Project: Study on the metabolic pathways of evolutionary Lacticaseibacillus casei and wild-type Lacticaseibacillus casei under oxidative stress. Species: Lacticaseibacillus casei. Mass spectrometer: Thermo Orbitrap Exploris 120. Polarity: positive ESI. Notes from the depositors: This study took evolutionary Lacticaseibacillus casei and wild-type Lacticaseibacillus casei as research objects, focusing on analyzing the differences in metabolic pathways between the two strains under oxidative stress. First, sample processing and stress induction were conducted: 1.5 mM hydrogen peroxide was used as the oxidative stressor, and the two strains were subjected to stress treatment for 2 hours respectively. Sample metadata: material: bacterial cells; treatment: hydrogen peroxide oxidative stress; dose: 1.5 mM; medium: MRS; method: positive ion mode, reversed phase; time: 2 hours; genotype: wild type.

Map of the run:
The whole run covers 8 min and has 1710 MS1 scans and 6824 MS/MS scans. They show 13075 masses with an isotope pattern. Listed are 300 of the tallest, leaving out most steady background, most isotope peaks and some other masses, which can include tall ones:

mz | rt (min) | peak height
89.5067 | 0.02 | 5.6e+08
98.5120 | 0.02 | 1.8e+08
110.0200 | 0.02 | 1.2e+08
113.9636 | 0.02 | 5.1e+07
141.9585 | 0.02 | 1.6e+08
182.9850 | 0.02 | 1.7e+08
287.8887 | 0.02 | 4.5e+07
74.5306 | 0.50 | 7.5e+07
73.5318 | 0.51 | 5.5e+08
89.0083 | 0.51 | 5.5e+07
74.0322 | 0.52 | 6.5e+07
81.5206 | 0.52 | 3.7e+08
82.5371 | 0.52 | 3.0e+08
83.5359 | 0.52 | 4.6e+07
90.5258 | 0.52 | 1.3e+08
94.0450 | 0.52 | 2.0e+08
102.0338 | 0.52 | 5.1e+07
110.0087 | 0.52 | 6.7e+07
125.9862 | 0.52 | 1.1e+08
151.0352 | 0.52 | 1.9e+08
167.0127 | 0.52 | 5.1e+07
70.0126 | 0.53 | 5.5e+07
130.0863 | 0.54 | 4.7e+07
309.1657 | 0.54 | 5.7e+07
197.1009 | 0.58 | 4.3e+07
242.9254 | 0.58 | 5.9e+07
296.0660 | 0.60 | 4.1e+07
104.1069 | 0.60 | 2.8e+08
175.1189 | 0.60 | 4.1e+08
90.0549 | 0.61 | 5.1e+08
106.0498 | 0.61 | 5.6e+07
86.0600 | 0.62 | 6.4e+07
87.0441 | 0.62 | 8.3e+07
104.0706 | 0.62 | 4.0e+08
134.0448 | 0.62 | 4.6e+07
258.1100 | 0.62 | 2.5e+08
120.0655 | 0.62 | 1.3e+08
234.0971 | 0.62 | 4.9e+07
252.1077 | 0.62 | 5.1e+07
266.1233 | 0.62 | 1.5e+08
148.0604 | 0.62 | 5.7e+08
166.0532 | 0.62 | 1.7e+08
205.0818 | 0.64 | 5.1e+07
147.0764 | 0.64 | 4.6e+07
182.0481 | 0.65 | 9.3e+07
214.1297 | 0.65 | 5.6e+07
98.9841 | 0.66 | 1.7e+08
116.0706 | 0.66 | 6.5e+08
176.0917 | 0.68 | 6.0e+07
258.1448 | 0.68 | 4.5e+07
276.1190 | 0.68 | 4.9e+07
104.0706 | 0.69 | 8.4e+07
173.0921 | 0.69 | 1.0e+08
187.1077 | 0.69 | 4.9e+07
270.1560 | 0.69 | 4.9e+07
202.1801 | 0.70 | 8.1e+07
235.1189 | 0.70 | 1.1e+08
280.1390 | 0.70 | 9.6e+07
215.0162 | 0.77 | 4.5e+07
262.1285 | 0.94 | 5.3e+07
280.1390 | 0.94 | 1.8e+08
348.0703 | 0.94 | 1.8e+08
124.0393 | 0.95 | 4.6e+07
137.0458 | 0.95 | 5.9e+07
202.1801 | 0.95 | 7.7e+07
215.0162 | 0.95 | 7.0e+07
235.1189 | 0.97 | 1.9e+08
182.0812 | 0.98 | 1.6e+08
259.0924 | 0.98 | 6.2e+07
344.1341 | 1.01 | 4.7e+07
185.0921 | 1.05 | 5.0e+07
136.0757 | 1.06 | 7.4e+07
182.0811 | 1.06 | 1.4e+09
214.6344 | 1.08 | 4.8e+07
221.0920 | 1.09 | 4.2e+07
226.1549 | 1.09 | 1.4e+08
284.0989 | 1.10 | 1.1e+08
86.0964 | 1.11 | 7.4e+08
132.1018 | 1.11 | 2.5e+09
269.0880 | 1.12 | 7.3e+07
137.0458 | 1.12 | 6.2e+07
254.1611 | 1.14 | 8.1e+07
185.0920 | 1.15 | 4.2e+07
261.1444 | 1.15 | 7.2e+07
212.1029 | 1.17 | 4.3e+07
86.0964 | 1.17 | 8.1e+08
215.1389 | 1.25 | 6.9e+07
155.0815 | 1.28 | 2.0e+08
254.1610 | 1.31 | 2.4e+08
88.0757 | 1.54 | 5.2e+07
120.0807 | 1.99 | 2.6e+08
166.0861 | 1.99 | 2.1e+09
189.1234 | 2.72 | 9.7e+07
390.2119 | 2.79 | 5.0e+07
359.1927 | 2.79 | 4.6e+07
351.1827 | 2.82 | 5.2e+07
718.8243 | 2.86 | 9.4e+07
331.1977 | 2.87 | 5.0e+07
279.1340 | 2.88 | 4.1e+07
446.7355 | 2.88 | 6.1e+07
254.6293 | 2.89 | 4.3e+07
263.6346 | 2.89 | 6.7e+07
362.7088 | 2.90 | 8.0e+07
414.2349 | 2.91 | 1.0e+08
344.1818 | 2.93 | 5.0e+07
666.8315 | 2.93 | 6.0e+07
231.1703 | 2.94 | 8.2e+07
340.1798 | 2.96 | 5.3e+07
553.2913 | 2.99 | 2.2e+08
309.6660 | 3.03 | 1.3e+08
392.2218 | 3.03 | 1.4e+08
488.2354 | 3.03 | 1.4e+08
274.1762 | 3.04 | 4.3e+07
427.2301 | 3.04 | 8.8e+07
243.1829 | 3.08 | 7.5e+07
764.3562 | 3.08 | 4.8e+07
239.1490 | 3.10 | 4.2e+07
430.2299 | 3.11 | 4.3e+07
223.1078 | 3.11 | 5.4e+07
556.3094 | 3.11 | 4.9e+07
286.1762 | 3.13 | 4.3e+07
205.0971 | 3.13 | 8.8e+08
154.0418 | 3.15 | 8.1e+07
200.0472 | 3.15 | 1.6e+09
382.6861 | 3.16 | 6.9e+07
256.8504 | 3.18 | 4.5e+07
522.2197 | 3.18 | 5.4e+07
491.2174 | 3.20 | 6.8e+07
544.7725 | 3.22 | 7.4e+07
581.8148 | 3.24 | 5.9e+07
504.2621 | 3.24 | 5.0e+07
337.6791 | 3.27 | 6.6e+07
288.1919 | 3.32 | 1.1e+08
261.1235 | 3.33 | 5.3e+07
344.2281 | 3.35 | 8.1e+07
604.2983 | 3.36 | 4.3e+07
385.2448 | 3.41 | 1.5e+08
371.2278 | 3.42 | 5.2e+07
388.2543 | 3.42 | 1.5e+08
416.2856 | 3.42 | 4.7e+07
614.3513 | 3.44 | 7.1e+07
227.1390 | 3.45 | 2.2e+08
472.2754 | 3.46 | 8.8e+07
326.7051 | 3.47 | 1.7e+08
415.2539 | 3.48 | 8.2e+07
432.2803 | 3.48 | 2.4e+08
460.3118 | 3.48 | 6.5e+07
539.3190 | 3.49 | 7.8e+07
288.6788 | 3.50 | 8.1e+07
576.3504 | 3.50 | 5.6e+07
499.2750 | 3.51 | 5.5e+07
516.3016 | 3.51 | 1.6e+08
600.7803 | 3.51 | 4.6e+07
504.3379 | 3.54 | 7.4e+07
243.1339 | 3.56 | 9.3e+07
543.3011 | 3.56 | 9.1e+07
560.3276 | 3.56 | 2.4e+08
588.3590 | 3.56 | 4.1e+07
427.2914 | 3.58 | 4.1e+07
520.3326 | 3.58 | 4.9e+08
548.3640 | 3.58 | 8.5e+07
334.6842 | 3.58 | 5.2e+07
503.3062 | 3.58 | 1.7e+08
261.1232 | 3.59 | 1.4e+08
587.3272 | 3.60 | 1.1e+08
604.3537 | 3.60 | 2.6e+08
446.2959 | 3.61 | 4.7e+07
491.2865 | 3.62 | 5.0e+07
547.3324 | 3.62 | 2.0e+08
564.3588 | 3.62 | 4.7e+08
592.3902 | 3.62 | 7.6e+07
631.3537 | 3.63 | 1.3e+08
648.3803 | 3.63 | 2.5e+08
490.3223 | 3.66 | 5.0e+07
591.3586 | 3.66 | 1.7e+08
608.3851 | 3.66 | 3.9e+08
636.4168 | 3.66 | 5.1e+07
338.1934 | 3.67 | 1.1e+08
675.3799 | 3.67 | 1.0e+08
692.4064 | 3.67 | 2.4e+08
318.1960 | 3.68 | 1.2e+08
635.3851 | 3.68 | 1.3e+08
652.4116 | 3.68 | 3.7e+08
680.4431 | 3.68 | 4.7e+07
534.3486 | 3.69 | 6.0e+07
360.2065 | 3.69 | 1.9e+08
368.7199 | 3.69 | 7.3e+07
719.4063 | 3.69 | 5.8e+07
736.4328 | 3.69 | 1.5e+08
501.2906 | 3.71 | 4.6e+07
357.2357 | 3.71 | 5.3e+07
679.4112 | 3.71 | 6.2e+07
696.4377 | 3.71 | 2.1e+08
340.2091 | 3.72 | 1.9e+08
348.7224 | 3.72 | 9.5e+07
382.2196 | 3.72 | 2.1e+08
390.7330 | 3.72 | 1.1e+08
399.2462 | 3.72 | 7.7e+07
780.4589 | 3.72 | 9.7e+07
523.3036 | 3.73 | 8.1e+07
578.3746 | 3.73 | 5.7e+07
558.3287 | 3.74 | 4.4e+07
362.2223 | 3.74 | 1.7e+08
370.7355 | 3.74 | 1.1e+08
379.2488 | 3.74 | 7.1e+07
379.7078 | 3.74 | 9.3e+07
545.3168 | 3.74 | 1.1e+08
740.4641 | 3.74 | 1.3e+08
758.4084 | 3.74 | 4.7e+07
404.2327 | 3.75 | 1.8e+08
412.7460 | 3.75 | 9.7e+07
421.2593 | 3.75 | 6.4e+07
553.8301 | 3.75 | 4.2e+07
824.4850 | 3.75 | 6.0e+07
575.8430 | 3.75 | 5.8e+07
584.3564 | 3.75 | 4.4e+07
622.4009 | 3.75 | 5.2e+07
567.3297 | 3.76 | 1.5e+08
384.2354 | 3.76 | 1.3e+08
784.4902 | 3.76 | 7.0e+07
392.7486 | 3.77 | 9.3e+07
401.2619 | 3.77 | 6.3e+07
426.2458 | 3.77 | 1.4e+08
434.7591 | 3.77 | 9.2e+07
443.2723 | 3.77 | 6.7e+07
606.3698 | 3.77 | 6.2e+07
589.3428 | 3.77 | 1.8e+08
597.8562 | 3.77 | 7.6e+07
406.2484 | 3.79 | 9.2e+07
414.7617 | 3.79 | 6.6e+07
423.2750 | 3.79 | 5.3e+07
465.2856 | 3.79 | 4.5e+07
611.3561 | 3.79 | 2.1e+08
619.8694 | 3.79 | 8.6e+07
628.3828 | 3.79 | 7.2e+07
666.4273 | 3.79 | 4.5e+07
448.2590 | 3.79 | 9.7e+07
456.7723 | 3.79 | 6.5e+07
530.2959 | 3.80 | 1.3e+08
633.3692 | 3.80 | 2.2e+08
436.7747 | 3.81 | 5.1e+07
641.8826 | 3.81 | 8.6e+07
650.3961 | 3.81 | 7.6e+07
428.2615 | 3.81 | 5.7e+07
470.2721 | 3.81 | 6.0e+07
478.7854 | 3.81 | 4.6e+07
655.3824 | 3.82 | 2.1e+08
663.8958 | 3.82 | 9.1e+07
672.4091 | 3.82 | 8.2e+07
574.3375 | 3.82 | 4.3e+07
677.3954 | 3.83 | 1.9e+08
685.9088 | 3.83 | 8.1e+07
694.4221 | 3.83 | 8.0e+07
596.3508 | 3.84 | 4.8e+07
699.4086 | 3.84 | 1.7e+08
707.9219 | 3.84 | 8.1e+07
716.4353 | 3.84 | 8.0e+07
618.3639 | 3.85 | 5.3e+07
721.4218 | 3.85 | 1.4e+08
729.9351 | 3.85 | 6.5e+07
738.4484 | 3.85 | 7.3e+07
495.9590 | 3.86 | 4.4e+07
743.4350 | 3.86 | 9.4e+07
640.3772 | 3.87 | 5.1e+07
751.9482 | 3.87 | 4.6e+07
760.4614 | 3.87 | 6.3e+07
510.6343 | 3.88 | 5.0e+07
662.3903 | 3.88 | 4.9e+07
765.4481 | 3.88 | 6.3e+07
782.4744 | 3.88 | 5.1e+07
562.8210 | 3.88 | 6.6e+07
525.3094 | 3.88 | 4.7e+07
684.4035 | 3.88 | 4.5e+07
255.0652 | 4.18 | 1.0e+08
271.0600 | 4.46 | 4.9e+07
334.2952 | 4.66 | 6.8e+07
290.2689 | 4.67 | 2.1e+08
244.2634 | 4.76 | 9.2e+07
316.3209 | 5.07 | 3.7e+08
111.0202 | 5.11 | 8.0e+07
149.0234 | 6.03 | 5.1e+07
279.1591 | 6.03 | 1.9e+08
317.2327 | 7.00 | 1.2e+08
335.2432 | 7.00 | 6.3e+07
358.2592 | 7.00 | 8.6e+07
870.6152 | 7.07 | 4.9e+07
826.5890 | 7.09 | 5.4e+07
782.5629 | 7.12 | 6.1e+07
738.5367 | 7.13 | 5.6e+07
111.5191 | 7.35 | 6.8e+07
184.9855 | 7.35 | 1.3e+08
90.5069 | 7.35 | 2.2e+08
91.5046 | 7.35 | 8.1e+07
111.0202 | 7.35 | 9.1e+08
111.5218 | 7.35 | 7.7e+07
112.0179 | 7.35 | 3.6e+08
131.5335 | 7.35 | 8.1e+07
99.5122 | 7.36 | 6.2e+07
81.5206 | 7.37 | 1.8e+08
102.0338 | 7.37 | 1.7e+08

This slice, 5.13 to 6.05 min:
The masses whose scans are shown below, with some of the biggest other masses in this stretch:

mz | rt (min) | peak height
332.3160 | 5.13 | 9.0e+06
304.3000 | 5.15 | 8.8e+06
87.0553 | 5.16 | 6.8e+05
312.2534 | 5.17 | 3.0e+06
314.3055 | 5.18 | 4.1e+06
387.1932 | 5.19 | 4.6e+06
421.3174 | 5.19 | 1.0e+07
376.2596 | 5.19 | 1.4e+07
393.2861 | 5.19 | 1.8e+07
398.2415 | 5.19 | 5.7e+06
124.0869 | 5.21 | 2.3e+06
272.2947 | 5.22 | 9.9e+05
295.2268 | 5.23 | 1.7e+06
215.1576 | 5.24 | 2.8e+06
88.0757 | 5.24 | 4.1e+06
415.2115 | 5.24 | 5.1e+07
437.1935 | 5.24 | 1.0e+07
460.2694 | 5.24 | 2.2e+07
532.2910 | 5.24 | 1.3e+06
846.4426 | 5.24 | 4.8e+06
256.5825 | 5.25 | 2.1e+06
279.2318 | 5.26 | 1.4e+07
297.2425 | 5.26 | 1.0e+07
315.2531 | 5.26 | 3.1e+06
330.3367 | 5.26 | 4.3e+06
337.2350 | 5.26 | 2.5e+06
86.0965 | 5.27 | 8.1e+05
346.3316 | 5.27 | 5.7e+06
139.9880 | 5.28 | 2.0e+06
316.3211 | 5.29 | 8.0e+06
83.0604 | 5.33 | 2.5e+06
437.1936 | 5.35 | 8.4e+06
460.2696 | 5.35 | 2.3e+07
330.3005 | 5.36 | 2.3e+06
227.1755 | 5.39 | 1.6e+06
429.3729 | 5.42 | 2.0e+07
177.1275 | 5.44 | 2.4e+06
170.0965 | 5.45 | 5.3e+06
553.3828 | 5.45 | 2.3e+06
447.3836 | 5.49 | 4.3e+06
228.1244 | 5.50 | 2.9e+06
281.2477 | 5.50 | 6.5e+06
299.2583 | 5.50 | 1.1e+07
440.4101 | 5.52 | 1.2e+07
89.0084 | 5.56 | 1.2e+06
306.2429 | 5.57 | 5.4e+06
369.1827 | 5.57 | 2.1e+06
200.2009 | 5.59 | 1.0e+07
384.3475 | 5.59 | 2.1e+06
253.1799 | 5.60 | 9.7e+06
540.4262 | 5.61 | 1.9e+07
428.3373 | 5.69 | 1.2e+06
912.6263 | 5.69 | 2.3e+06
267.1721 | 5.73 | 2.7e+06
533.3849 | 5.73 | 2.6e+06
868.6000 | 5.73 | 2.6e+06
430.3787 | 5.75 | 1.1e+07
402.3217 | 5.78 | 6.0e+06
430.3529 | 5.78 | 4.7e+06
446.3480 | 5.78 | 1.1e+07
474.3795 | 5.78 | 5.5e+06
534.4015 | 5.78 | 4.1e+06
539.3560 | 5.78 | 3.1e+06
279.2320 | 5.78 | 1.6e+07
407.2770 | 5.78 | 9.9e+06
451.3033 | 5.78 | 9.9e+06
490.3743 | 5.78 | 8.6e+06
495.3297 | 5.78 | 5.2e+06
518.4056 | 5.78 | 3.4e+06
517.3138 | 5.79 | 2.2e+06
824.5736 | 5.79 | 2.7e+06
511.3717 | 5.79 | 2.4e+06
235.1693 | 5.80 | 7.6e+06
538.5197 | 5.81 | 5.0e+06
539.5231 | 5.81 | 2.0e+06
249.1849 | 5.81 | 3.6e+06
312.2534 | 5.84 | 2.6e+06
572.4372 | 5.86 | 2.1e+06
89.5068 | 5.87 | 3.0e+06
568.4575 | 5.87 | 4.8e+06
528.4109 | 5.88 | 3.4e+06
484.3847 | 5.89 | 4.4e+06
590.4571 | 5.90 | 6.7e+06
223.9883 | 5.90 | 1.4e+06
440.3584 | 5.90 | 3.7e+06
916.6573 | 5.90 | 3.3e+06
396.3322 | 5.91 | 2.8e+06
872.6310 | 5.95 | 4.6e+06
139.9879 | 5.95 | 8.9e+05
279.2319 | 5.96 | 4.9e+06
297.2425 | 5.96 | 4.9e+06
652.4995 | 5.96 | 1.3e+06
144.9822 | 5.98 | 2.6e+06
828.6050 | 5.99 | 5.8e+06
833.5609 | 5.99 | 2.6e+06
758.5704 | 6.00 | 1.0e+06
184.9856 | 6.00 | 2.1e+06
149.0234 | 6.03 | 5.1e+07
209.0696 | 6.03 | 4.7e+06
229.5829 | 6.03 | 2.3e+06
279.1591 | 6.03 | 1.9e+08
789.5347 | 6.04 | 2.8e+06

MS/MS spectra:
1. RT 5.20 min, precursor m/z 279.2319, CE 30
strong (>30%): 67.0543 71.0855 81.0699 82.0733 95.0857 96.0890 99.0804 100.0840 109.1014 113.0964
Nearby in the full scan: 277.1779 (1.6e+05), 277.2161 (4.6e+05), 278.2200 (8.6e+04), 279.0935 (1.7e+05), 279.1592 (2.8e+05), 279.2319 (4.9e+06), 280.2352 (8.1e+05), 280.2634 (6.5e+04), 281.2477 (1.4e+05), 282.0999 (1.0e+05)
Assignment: The ion is C18H31O2+. (p = 1.00).
Fragment ions:
m/z 113.0964 C7H13O+
m/z 109.1014 C8H13+
m/z 99.0804 C6H11O+
m/z 95.0857 C7H11+
m/z 81.0699 C6H9+
m/z 71.0855 C5H11+
m/z 67.0543 C5H7+

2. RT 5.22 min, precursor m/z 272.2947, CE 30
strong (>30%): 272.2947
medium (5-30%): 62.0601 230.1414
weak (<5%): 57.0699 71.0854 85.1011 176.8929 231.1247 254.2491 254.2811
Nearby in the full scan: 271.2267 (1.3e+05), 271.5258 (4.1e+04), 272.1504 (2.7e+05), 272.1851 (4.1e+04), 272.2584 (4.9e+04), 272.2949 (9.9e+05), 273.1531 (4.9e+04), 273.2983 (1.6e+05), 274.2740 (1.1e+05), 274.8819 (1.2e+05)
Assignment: C17H38NO+; most likely C17H37NO as [M+H]+. No structure assigned. (p = 0.99).
Fragment ions:
m/z 272.2947 C17H38NO+ precursor
m/z 85.1011 C6H13+
m/z 71.0854 C5H11+
m/z 62.0601 C2H8NO+
m/z 57.0699 C4H9+
Ranked candidates for C17H37NO [M+H]+:
17% CCCCCCCCCCCCCC(C)NCCO (in silico)
83% not listed

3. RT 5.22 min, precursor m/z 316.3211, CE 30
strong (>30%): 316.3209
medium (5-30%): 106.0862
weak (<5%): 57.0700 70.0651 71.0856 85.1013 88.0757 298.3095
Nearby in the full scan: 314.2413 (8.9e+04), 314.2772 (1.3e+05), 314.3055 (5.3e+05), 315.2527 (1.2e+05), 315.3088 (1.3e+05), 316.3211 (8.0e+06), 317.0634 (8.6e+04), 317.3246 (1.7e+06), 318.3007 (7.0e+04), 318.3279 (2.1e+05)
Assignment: The ion is C19H42NO2+. (p = 1.00).
Fragment ions:
m/z 316.3209 C19H42NO2+ precursor
m/z 298.3095 C19H40NO+
m/z 85.1013 C6H13+
m/z 71.0856 C5H11+
m/z 57.0700 C4H9+

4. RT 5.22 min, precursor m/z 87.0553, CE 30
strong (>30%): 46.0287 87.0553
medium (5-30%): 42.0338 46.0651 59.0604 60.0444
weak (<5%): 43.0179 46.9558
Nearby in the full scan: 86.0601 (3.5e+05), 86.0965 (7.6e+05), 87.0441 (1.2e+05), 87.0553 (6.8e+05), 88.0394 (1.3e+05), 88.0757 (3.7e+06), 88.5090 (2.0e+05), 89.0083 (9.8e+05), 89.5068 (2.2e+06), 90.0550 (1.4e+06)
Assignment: The ion is C3H7N2O+. (p = 1.00).
Fragment ions:
m/z 87.0553 C3H7N2O+ precursor
m/z 60.0444 C2H6NO+
m/z 59.0604 C2H7N2+
m/z 46.0287 CH4NO+
m/z 43.0179 C2H3O+
m/z 42.0338 C2H4N+

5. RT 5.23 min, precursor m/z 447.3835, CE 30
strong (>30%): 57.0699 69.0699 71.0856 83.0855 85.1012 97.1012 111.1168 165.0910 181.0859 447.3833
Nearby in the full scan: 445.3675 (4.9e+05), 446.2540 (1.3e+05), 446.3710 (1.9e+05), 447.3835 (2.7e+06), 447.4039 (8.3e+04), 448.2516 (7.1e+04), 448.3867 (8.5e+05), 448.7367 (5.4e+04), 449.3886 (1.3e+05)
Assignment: C29H51O3+; most likely C29H50O3 as [M+H]+. No structure assigned. (p = 0.72). Class: Prenol lipids.
Fragment ions:
m/z 447.3833 C29H51O3+ precursor
m/z 181.0859 C10H13O3+
m/z 165.0910 C10H13O2+
m/z 111.1168 C8H15+
m/z 97.1012 C7H13+
m/z 85.1012 C6H13+
m/z 83.0855 C6H11+
m/z 71.0856 C5H11+
m/z 69.0699 C5H9+
m/z 57.0699 C4H9+
Ranked candidates for C29H50O3 [M+H]+:
28% Tocopherylquinone, CC1=C(C)C(=O)C(CCC(C)(O)CCCC(C)CCCC(C)CCCC(C)C)=C(C)C1=O
13% Cc1c(O)c(C)c2c(c1CO)OC(C)(CCCC(C)CCCC(C)CCCC(C)C)CC2
8% CC1=C(C)C2(O)OC(C)(CCCC(C)CCCC(C)CCCC(C)C)CCC2=C(C)C1=O
7% Cc1c(C)c2c(c(C)c1OO)CCC(C)(CCCC(C)CCCC(C)CCCC(C)C)O2
7% CC1=C(C)C2=C(CCC(C)(CCCC(C)CCCC(C)CCCC(C)C)O2)C(C)(O)C1=O
37% not listed

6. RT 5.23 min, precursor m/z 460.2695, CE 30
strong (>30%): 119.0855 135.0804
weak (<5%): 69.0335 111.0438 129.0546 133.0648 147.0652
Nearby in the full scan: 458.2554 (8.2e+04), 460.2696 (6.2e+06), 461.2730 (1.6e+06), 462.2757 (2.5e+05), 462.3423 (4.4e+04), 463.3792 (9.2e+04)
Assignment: Precursor ion composition C26H38NO6+; no structure assigned.
Fragment ions:
m/z 135.0804 C9H11O+
m/z 129.0546 C6H9O3+
m/z 119.0855 C9H11+

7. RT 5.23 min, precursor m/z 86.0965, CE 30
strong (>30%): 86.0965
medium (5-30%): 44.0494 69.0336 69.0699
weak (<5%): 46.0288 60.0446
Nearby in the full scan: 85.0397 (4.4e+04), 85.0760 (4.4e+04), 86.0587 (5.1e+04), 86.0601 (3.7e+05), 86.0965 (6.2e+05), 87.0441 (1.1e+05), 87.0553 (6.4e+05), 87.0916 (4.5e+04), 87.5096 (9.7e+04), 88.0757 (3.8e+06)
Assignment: The ion is C5H12N+. Possibly formed in the source. (p = 1.00).
Fragment ions:
m/z 86.0965 C5H12N+ precursor
m/z 69.0699 C5H9+
m/z 44.0494 C2H6N+

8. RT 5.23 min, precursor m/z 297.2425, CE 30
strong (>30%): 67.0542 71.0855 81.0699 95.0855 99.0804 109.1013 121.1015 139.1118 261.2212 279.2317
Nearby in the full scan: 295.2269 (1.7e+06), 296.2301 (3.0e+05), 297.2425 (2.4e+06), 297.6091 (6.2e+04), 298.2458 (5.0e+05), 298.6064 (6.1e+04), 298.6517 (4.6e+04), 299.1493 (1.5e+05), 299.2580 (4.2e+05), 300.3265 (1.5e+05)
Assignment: The ion is C18H33O3+. (p = 1.00).
Fragment ions:
m/z 279.2317 C18H31O2+
m/z 261.2212 C18H29O+
m/z 139.1118 C9H15O+
m/z 121.1015 C9H13+
m/z 109.1013 C8H13+
m/z 99.0804 C6H11O+
m/z 95.0855 C7H11+
m/z 81.0699 C6H9+
m/z 71.0855 C5H11+
m/z 67.0542 C5H7+

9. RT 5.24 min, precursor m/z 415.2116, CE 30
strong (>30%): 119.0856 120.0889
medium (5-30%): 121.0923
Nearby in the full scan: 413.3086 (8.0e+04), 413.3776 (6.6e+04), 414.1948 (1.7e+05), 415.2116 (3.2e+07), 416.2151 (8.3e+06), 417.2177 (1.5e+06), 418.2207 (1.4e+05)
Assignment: The ion is C24H31O6+. (p = 0.92).
Fragment ions:
m/z 119.0856 C9H11+

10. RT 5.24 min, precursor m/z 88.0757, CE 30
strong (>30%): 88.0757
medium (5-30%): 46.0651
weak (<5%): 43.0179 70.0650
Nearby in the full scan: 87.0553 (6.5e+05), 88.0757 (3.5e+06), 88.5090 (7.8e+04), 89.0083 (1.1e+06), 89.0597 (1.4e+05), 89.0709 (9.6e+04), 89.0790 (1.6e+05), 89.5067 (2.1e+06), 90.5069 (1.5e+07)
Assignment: C4H10NO+; most likely C4H9NO as [M+H]+. No structure assigned. (p = 0.99).
Fragment ions:
m/z 88.0757 C4H10NO+ precursor
m/z 70.0650 C4H8N+
m/z 46.0651 C2H8N+
m/z 43.0179 C2H3O+
Ranked candidates for C4H9NO [M+H]+:
21% Dimethylacetamide, CC(=O)N(C)C
11% N-ethylacetamide, CCNC(C)=O
68% not listed

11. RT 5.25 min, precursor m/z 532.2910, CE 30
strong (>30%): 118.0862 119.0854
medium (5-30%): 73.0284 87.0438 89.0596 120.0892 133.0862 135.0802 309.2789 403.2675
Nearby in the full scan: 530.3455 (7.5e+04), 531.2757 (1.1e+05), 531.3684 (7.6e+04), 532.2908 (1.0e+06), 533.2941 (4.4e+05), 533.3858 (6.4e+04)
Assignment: Small ions: 135.0802 C9H11O+, 133.0862 C6H13O3+, 119.0854 C9H11+, 118.0862 C5H12NO2+, 89.0596 C4H9O2+, 87.0438 C4H7O2+, 73.0284 C3H5O2+.

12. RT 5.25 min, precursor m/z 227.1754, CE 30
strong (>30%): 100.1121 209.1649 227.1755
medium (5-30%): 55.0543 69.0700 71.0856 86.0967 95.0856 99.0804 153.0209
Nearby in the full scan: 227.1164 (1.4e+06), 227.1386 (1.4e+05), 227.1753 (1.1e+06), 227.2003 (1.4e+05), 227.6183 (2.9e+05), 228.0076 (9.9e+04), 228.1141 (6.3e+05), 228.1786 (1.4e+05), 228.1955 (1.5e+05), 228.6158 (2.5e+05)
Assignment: The ion is C12H23N2O2+. (p = 0.91).
Fragment ions:
m/z 227.1755 C12H23N2O2+ precursor
m/z 209.1649 C12H21N2O+
m/z 100.1121 C6H14N+
m/z 99.0804 C6H11O+
m/z 95.0856 C7H11+
m/z 86.0967 C5H12N+
m/z 71.0856 C5H11+
m/z 69.0700 C5H9+
m/z 55.0543 C4H7+

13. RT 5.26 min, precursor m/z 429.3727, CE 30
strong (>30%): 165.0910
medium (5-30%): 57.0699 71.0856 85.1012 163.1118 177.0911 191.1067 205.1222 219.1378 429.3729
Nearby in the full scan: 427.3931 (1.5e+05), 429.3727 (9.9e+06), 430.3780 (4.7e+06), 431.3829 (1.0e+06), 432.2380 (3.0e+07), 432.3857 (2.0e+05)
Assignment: Elutes with scan 5, and the two masses fit one molecule, C29H50O3, as [M+H]+ there and [M+H-H2O]+ here. The ion is then C29H49O2+.
Fragment ions:
m/z 429.3729 C29H49O2+ precursor
m/z 219.1378 C14H19O2+
m/z 205.1222 C13H17O2+
m/z 191.1067 C12H15O2+
m/z 177.0911 C11H13O2+
m/z 165.0910 C10H13O2+
m/z 163.1118 C11H15O+
m/z 85.1012 C6H13+
m/z 71.0856 C5H11+
m/z 57.0699 C4H9+

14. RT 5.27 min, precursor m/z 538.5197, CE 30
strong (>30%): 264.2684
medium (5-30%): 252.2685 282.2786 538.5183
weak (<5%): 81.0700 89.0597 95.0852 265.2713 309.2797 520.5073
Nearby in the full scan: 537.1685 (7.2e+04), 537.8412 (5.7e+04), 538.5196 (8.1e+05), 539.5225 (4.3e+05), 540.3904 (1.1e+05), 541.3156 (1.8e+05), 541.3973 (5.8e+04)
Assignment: Level 3: Cer 18:1;O2/16:0 | C34H67NO3 | [M+H]+.
Fragment ions:
m/z 538.5183 C34H68NO3+ precursor
m/z 309.2797 C20H37O2+
m/z 282.2786 C18H36NO+
m/z 264.2684 C18H34N+
m/z 252.2685 C17H34N+

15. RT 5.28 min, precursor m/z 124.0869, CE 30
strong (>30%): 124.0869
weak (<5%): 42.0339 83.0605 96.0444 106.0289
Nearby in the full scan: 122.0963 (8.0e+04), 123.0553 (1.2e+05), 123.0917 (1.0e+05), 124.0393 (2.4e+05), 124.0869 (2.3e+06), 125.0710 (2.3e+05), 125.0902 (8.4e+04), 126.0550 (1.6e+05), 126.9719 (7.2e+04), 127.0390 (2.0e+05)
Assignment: The ion is C6H10N3+. (p = 1.00).
Fragment ions:
m/z 124.0869 C6H10N3+ precursor
m/z 83.0605 C4H7N2+
m/z 42.0339 C2H4N+

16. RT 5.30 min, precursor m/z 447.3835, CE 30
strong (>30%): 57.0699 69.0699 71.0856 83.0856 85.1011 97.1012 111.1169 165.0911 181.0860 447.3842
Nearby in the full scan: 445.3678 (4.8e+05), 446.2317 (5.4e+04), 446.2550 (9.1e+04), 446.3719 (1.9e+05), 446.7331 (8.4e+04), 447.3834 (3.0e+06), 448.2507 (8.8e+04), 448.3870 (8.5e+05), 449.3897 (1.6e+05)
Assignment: C29H51O3+; most likely C29H50O3 as [M+H]+. No structure assigned. (p = 0.72). Class: Prenol lipids.
Fragment ions:
m/z 447.3842 C29H51O3+ precursor
m/z 181.0860 C10H13O3+
m/z 165.0911 C10H13O2+
m/z 111.1169 C8H15+
m/z 97.1012 C7H13+
m/z 85.1011 C6H13+
m/z 83.0856 C6H11+
m/z 71.0856 C5H11+
m/z 69.0699 C5H9+
m/z 57.0699 C4H9+
Ranked candidates for C29H50O3 [M+H]+:
28% Tocopherylquinone, CC1=C(C)C(=O)C(CCC(C)(O)CCCC(C)CCCC(C)CCCC(C)C)=C(C)C1=O
13% Cc1c(O)c(C)c2c(c1CO)OC(C)(CCCC(C)CCCC(C)CCCC(C)C)CC2
8% CC1=C(C)C2(O)OC(C)(CCCC(C)CCCC(C)CCCC(C)C)CCC2=C(C)C1=O
7% Cc1c(C)c2c(c(C)c1OO)CCC(C)(CCCC(C)CCCC(C)CCCC(C)C)O2
7% CC1=C(C)C2=C(CCC(C)(CCCC(C)CCCC(C)CCCC(C)C)O2)C(C)(O)C1=O
37% not listed

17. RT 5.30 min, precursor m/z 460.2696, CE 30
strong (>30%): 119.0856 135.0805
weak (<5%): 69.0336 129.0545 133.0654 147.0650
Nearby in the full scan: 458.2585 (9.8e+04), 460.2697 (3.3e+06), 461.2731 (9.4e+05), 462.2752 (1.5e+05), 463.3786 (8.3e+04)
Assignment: The ion is best explained as C26H38NO6+.
Fragment ions:
m/z 135.0805 C9H11O+
m/z 129.0545 C6H9O3+
m/z 119.0856 C9H11+
m/z 69.0336 C4H5O+

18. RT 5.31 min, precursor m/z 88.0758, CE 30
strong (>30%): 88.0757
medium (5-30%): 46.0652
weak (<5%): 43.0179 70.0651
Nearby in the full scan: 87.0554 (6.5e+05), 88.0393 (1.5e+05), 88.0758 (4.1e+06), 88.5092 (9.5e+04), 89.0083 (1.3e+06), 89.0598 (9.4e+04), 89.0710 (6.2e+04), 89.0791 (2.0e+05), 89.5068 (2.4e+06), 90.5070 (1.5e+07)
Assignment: C4H10NO+; most likely C4H9NO as [M+H]+. No structure assigned. (p = 0.99).
Fragment ions:
m/z 88.0757 C4H10NO+ precursor
m/z 70.0651 C4H8N+
m/z 46.0652 C2H8N+
m/z 43.0179 C2H3O+
Ranked candidates for C4H9NO [M+H]+:
21% Dimethylacetamide, CC(=O)N(C)C
11% N-ethylacetamide, CCNC(C)=O
68% not listed

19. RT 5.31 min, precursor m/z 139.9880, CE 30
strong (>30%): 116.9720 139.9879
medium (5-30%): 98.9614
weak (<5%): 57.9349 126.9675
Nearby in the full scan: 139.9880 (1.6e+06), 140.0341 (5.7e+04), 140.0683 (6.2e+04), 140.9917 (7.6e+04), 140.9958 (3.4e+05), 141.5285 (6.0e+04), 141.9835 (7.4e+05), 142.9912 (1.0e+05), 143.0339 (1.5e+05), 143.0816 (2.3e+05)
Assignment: Probably not a sample metabolite as such: nickel adduct ion, NiC4H6N2+. (p = 0.60)

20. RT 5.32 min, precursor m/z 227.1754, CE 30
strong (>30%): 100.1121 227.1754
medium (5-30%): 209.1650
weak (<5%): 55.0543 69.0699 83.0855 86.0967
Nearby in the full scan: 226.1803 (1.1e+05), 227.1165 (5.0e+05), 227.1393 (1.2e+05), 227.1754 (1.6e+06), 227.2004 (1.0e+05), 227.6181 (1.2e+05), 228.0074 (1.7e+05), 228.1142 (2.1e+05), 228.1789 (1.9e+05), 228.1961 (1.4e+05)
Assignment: The ion is C12H23N2O2+. (p = 1.00).
Fragment ions:
m/z 227.1754 C12H23N2O2+ precursor
m/z 209.1650 C12H21N2O+
m/z 100.1121 C6H14N+
m/z 86.0967 C5H12N+

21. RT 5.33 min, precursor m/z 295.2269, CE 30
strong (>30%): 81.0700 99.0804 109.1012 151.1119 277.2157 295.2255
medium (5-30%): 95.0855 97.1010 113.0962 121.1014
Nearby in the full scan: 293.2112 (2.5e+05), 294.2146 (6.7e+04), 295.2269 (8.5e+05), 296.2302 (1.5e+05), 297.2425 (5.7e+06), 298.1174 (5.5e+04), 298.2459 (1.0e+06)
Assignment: C18H31O3+; most likely C18H30O3 as [M+H]+. No structure assigned. (p = 0.84).
Fragment ions:
m/z 295.2255 C18H31O3+ precursor
m/z 277.2157 C18H29O2+
m/z 151.1119 C10H15O+
m/z 121.1014 C9H13+
m/z 113.0962 C7H13O+
m/z 109.1012 C8H13+
m/z 99.0804 C6H11O+
m/z 97.1010 C7H13+
m/z 95.0855 C7H11+
m/z 81.0700 C6H9+

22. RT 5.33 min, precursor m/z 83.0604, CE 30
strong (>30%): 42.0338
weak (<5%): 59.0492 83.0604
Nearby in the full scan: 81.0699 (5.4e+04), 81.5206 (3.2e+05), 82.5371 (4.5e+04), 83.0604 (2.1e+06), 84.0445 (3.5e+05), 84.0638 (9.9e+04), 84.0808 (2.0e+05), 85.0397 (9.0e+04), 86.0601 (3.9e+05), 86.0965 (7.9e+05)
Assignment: The ion is C4H7N2+. Possibly formed in the source. (p = 0.99).
Fragment ions:
m/z 83.0604 C4H7N2+ precursor
m/z 42.0338 C2H4N+

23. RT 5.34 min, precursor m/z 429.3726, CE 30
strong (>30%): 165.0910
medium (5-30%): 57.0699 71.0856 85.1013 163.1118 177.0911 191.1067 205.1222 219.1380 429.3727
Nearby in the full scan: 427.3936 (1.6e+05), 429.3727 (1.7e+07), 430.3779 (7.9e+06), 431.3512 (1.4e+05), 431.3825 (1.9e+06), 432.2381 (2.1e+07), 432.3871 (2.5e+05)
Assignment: Comes out with scan 5, and together they fit one molecule, C29H50O3, as [M+H]+ there and [M+H-H2O]+ here. So this ion is probably C29H49O2+.
Fragment ions:
m/z 429.3727 C29H49O2+ precursor
m/z 219.1380 C14H19O2+
m/z 205.1222 C13H17O2+
m/z 191.1067 C12H15O2+
m/z 177.0911 C11H13O2+
m/z 165.0910 C10H13O2+
m/z 163.1118 C11H15O+
m/z 85.1013 C6H13+
m/z 71.0856 C5H11+
m/z 57.0699 C4H9+

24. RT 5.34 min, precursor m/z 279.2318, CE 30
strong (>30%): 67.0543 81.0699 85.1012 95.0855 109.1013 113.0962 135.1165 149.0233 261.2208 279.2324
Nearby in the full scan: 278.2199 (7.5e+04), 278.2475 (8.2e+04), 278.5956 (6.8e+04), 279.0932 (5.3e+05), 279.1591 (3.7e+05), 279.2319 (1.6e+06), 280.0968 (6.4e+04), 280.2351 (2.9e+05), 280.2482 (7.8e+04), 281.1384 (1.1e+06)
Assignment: Appears at about the same time as scan 8, which has this ion among its fragments, so it may be a piece broken off in the ion source. Without that clue: The ion is C18H31O2+. (p = 1.00). Class: Fatty Acyls.
Fragment ions:
m/z 279.2324 C18H31O2+ precursor
m/z 261.2208 C18H29O+
m/z 135.1165 C10H15+
m/z 113.0962 C7H13O+
m/z 109.1013 C8H13+
m/z 95.0855 C7H11+
m/z 85.1012 C6H13+
m/z 81.0699 C6H9+
m/z 67.0543 C5H7+

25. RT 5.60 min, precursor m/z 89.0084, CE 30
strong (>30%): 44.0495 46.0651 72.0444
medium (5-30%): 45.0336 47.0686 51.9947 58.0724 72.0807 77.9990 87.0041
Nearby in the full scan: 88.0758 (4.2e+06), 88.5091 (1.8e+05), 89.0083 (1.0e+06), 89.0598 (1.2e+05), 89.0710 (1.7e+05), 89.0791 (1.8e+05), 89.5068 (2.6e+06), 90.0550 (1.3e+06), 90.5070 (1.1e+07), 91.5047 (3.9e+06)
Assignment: Unassigned. The spectrum may be mixed.

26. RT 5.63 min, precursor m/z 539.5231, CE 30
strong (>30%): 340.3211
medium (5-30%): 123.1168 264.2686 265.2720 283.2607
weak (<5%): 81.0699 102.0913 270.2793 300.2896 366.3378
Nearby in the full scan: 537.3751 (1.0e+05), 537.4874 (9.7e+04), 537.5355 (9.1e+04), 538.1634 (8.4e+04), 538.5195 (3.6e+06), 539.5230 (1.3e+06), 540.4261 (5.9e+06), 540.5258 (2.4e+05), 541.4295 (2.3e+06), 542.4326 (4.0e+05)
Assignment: Likely the lipid Cer 34:1;O2 (C34H67NO3, [M+H]+). What was isolated is the M+1 isotope of that ion. (p = 0.73)

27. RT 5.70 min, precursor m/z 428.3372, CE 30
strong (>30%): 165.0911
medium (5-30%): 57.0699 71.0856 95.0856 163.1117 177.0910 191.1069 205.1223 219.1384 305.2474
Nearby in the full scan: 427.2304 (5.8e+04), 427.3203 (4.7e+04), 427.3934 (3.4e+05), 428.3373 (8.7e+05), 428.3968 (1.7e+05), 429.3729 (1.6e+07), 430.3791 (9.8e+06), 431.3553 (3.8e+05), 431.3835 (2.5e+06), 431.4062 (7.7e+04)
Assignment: Tentative formulas, best first: C24H46NO5+, score 0.89. Assuming C24H46NO5+: peaks explained: 219.1384 C14H19O2+, 205.1223 C13H17O2+, 191.1069 C12H15O2+, 177.0910 C11H13O2+, 165.0911 C10H13O2+, 163.1117 C11H15O+, 95.0856 C7H11+, 71.0856 C5H11+, 57.0699 C4H9+.

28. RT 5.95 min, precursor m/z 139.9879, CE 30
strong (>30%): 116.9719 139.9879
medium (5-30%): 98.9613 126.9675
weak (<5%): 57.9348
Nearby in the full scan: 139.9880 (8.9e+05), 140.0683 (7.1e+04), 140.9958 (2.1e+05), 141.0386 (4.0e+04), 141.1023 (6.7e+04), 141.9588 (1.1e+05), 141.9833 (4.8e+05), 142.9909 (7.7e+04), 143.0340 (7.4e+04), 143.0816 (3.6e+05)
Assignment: Likely inorganic or metal-containing ion. (p = 0.80)

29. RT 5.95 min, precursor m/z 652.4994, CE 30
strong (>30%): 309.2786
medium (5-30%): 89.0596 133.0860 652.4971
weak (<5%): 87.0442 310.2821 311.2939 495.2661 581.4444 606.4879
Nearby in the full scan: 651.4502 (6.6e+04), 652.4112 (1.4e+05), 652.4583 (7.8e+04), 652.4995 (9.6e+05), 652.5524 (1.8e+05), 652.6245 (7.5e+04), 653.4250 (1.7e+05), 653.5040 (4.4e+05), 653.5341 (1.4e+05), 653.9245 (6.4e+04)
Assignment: [M+NH4]+ of C34H66O10; a weak lead is CCCCCCCCC=CCCCCCCCC(=O)OCCOCCOCCOCCOCCOCCOCCOCCO or something close to it. (p = 0.58). Class: Fatty Acyls.
Fragment ions:
m/z 652.4971 C34H70NO10+ precursor
m/z 309.2786 C20H37O2+

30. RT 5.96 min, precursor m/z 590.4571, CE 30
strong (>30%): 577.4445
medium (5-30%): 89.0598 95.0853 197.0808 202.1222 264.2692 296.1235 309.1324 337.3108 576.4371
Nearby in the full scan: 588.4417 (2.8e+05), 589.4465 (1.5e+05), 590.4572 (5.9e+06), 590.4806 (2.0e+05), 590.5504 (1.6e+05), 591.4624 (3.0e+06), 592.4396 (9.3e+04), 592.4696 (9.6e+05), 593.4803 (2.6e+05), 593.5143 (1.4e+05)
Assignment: Small ions: 95.0853 C7H11+, 89.0598 C4H9O2+.

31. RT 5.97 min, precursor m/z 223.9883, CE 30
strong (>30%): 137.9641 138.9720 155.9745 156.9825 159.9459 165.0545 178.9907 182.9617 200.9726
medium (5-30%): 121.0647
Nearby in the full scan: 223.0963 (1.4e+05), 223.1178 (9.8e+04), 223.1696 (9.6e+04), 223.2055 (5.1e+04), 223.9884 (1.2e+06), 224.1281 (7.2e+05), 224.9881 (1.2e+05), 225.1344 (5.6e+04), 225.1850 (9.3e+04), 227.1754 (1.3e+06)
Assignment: Probably not a sample metabolite as such: iron adduct ion, FeC7H8N2O3+. (p = 0.87)

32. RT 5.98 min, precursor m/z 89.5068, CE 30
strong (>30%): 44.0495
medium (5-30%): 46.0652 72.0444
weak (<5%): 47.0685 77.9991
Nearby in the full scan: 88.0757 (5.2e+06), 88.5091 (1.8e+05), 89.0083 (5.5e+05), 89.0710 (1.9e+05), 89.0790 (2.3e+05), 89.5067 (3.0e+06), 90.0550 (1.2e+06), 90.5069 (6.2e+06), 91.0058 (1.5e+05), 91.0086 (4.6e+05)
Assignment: Unassigned.

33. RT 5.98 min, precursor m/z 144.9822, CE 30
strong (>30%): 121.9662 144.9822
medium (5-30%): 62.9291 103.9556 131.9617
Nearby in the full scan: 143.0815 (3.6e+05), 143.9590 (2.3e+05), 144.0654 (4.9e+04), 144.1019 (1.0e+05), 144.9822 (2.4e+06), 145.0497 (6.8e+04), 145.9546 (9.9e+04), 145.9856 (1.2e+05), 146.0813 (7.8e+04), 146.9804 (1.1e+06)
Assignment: Likely inorganic or metal-containing ion. (p = 0.80)

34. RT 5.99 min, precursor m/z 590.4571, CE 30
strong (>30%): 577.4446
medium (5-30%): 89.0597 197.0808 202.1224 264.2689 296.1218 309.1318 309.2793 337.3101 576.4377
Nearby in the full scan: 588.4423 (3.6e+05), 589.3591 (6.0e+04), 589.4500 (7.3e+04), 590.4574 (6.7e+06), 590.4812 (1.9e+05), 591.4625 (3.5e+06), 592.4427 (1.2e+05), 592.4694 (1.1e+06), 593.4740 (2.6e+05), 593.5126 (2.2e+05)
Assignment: Small ions: 89.0597 C4H9O2+.

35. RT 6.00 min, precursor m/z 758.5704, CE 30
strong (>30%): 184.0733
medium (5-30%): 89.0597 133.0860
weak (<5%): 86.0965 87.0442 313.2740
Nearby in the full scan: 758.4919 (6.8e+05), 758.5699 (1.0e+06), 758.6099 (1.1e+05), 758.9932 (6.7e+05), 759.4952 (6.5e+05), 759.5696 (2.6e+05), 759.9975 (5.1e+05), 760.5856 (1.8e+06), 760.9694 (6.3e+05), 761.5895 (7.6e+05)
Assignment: Tentatively the lipid PC 34:2 (C42H80NO8P, [M+H]+). (p = 0.53) The spectrum may be mixed.
Fragment ions:
m/z 184.0733 C5H15NO4P+

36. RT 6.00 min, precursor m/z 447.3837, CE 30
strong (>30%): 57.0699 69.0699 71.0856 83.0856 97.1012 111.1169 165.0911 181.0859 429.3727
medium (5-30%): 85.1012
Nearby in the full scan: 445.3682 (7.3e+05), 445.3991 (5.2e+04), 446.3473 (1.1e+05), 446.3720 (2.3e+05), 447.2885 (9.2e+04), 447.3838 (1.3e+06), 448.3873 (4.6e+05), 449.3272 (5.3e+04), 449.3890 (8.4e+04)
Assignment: The ion is C29H51O3+. (p = 0.96). Class: Prenol lipids. This scan alone may not settle the call.
Fragment ions:
m/z 429.3727 C29H49O2+
m/z 181.0859 C10H13O3+
m/z 165.0911 C10H13O2+
m/z 111.1169 C8H15+
m/z 97.1012 C7H13+
m/z 85.1012 C6H13+
m/z 83.0856 C6H11+
m/z 71.0856 C5H11+
m/z 69.0699 C5H9+
m/z 57.0699 C4H9+
Ranked candidates for C29H50O3 [M+H]+:
25% Tocopherylquinone, CC1=C(C)C(=O)C(CCC(C)(O)CCCC(C)CCCC(C)CCCC(C)C)=C(C)C1=O
11% Cc1c(O)c(C)c2c(c1CO)OC(C)(CCCC(C)CCCC(C)CCCC(C)C)CC2
7% CC1=C(C)C2(O)OC(C)(CCCC(C)CCCC(C)CCCC(C)C)CCC2=C(C)C1=O
6% Cc1c(C)c2c(c(C)c1OO)CCC(C)(CCCC(C)CCCC(C)CCCC(C)C)O2
6% CC1=C(C)C2=C(CCC(C)(CCCC(C)CCCC(C)CCCC(C)C)O2)C(C)(O)C1=O
45% not listed

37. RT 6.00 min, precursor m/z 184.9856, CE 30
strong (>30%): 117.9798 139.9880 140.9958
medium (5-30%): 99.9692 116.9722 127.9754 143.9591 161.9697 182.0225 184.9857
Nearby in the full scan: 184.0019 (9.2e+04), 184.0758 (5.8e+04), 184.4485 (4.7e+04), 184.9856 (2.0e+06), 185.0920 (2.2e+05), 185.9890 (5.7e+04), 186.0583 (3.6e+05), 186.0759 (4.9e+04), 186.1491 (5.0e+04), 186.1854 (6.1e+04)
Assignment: Likely inorganic or metal-containing ion. (p = 0.80)

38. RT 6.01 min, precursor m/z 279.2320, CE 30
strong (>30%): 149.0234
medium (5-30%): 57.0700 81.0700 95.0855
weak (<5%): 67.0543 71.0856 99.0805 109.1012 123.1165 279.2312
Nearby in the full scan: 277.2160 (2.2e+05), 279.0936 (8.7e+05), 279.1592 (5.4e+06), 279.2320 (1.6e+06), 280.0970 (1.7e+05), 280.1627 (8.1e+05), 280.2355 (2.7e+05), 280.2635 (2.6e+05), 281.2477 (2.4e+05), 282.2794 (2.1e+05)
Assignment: The ion is C18H31O2+. Some main peaks are unassigned, so the spectrum may be mixed. The spectrum may be mixed.

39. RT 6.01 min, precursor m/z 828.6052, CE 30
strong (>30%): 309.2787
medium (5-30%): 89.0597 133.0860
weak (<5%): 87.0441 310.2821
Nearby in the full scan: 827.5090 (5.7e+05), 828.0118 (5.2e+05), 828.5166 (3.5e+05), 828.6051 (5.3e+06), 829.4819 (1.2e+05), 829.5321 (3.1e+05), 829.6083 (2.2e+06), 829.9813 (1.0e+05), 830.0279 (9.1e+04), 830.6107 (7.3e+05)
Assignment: [M+NH4]+ of C42H82O14; a weak lead is CCCCCCCCC=CCCCCCCCC(=O)OCCOCCOCCOCCOCCOCCOCCOCCOCCOCCOCCOCCO or something close to it. (p = 0.68).
Fragment ions:
m/z 309.2787 C20H37O2+
m/z 133.0860 C6H13O3+
m/z 89.0597 C4H9O2+

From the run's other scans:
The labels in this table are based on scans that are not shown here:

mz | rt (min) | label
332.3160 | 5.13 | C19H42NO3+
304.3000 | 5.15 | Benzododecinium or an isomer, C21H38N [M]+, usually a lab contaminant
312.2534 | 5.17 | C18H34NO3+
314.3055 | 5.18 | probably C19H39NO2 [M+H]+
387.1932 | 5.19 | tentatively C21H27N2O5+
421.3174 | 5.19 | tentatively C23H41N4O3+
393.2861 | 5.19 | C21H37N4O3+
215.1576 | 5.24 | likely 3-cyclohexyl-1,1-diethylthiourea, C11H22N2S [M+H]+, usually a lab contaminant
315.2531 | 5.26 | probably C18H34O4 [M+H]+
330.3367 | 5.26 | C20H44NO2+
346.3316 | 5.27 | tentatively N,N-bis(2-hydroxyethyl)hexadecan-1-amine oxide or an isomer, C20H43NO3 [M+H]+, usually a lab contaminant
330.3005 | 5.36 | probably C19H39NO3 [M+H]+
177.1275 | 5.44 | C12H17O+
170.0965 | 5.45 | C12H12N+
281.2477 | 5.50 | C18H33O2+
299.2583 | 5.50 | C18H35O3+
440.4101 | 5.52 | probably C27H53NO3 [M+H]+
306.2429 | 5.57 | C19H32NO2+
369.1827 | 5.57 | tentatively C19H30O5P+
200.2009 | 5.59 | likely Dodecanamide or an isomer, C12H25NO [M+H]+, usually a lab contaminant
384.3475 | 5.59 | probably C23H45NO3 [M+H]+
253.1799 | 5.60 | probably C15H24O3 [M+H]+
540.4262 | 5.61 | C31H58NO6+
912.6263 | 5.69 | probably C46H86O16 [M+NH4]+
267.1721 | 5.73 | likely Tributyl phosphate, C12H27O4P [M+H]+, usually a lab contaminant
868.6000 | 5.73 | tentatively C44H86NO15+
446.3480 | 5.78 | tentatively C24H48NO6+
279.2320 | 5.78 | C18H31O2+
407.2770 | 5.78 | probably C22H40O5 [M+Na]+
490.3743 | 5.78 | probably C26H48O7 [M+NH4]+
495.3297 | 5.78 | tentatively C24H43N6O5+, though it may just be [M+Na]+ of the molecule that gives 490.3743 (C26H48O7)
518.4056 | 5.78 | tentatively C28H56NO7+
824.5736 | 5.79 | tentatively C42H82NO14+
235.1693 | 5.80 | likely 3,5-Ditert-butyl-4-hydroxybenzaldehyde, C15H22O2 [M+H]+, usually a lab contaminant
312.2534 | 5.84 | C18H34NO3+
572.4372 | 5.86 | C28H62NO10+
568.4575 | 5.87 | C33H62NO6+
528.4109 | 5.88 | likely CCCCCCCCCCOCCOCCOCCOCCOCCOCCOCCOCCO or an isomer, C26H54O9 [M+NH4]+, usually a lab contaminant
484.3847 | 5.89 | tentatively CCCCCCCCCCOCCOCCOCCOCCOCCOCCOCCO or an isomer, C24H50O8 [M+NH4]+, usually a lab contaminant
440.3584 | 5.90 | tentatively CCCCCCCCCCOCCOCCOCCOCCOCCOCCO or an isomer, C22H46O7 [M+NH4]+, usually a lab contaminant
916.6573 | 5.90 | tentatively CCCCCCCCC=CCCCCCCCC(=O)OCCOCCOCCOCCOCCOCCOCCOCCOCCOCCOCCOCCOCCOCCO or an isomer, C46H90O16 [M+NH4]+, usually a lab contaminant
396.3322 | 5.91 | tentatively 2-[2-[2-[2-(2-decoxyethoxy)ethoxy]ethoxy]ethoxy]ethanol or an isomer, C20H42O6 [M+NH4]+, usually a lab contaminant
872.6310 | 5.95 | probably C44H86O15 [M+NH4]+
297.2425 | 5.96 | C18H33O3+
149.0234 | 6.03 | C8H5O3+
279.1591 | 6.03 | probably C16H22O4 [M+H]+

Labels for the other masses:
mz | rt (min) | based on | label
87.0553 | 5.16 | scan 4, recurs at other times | C3H7N2O+ (perhaps background, or a peak's tail)
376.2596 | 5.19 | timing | probably [M+H]+ of the molecule that gives 393.2861 (C21H33N3O3)
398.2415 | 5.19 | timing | probably [M+Na]+ of the molecule that gives 393.2861 (C21H33N3O3)
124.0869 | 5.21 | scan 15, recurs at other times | C6H10N3+ (perhaps background, or a peak's tail)
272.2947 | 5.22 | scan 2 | probably C17H37NO [M+H]+
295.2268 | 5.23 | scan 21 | probably C18H30O3 [M+H]+
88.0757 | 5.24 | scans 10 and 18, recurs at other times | probably C4H9NO [M+H]+ (perhaps background, or a peak's tail)
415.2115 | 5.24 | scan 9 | C24H31O6+, which with 437.1935 and 846.4426 fits [M+H]+ of C24H30O6
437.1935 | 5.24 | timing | probably [M+Na]+ of the molecule that gives 415.2115 (C24H30O6)
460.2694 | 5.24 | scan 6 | C26H38NO6+
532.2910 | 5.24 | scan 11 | unlabelled
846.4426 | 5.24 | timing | probably [2M+NH4]+ of the molecule that gives 415.2115 (C24H30O6)
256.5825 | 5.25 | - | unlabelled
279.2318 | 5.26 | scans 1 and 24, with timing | probably [M+H-2H2O]+ of the molecule that gives 315.2531 (C18H34O4)
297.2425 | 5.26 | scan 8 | C18H33O3+
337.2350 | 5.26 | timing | probably [M+Na]+ of the molecule that gives 315.2531 (C18H34O4)
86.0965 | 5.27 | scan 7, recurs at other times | C5H12N+ (perhaps background, or a peak's tail)
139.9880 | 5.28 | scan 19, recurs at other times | probably a nickel adduct ion (perhaps background, or a peak's tail)
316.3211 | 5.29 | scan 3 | C19H42NO2+
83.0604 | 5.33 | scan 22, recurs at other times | C4H7N2+ (perhaps background, or a peak's tail)
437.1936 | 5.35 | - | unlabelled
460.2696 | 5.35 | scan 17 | C26H38NO6+
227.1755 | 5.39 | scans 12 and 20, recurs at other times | C12H23N2O2+ (perhaps background, or a peak's tail)
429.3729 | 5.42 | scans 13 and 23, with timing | probably [M+H-H2O]+ of the molecule that gives 447.3836 (C29H50O3)
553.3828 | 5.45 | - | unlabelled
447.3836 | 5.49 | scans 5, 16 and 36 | probably C29H50O3 [M+H]+
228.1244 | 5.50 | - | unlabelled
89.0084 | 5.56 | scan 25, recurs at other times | unlabelled (perhaps background, or a peak's tail)
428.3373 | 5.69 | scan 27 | unlabelled
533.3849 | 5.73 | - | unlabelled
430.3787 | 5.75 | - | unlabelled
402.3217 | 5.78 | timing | probably [M+NH4]+ of the molecule that gives 407.2770 (C22H40O5)
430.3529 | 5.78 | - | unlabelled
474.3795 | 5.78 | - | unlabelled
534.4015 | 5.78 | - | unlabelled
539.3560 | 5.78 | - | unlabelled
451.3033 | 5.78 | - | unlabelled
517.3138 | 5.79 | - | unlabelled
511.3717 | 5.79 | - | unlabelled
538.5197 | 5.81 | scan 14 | Cer 18:1;O2/16:0, C34H67NO3 [M+H]+
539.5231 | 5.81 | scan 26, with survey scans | probably an isotope peak of 538.5197
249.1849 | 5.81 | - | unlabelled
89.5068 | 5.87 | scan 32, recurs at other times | unlabelled (perhaps background, or a peak's tail)
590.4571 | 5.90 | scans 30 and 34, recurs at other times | unlabelled (perhaps background, or a peak's tail)
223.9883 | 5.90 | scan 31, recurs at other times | probably an iron adduct ion (perhaps background, or a peak's tail)
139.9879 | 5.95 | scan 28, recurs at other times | probably an inorganic or metal-containing ion (perhaps background, or a peak's tail)
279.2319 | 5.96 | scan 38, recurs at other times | probably C18H31O2+ (the spectrum may be mixed) (perhaps background, or a peak's tail)
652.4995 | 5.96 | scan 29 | tentatively CCCCCCCCC=CCCCCCCCC(=O)OCCOCCOCCOCCOCCOCCOCCOCCO or an isomer, C34H66O10 [M+NH4]+, usually a lab contaminant
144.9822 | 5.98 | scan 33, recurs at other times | probably an inorganic or metal-containing ion (perhaps background, or a peak's tail)
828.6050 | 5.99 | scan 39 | tentatively CCCCCCCCC=CCCCCCCCC(=O)OCCOCCOCCOCCOCCOCCOCCOCCOCCOCCOCCOCCO or an isomer, C42H82O14 [M+NH4]+, usually a lab contaminant
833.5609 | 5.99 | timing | probably [M+Na]+ of the molecule that gives 828.6050 (C42H82O14), usually a lab contaminant
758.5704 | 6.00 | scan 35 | tentatively PC 34:2, C42H80NO8P [M+H]+ (the spectrum may be mixed)
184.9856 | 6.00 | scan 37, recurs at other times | probably an inorganic or metal-containing ion (perhaps background, or a peak's tail)
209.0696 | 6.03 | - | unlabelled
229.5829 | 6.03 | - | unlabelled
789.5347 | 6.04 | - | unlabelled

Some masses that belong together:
- At 5.19 min, 3 masses probably come from one molecule, C21H33N3O3: 393.2861 [M+NH4]+, 376.2596 [M+H]+ and 398.2415 [M+Na]+.
- At 5.24 min, 3 masses probably come from one molecule, C24H30O6: 415.2115 [M+H]+, 437.1935 [M+Na]+ and 846.4426 [2M+NH4]+.
- At 5.26 min, 3 masses probably come from one molecule, C18H34O4: 315.2531 [M+H]+, 337.2350 [M+Na]+ and 279.2318 [M+H-2H2O]+.
- At 5.49 min, 2 masses probably come from one molecule, C29H50O3: 447.3836 [M+H]+ and 429.3729 [M+H-H2O]+.
- At 5.78 min, 2 masses probably come from one molecule, C22H40O5: 407.2770 [M+Na]+ and 402.3217 [M+NH4]+.
- At 5.99 min, 2 masses probably come from one molecule, tentatively CCCCCCCCC=CCCCCCCCC(=O)OCCOCCOCCOCCOCCOCCOCCOCCOCCOCCOCCOCCO or an isomer (C42H82O14), usually a lab contaminant: 828.6050 [M+NH4]+ and 833.5609 [M+Na]+.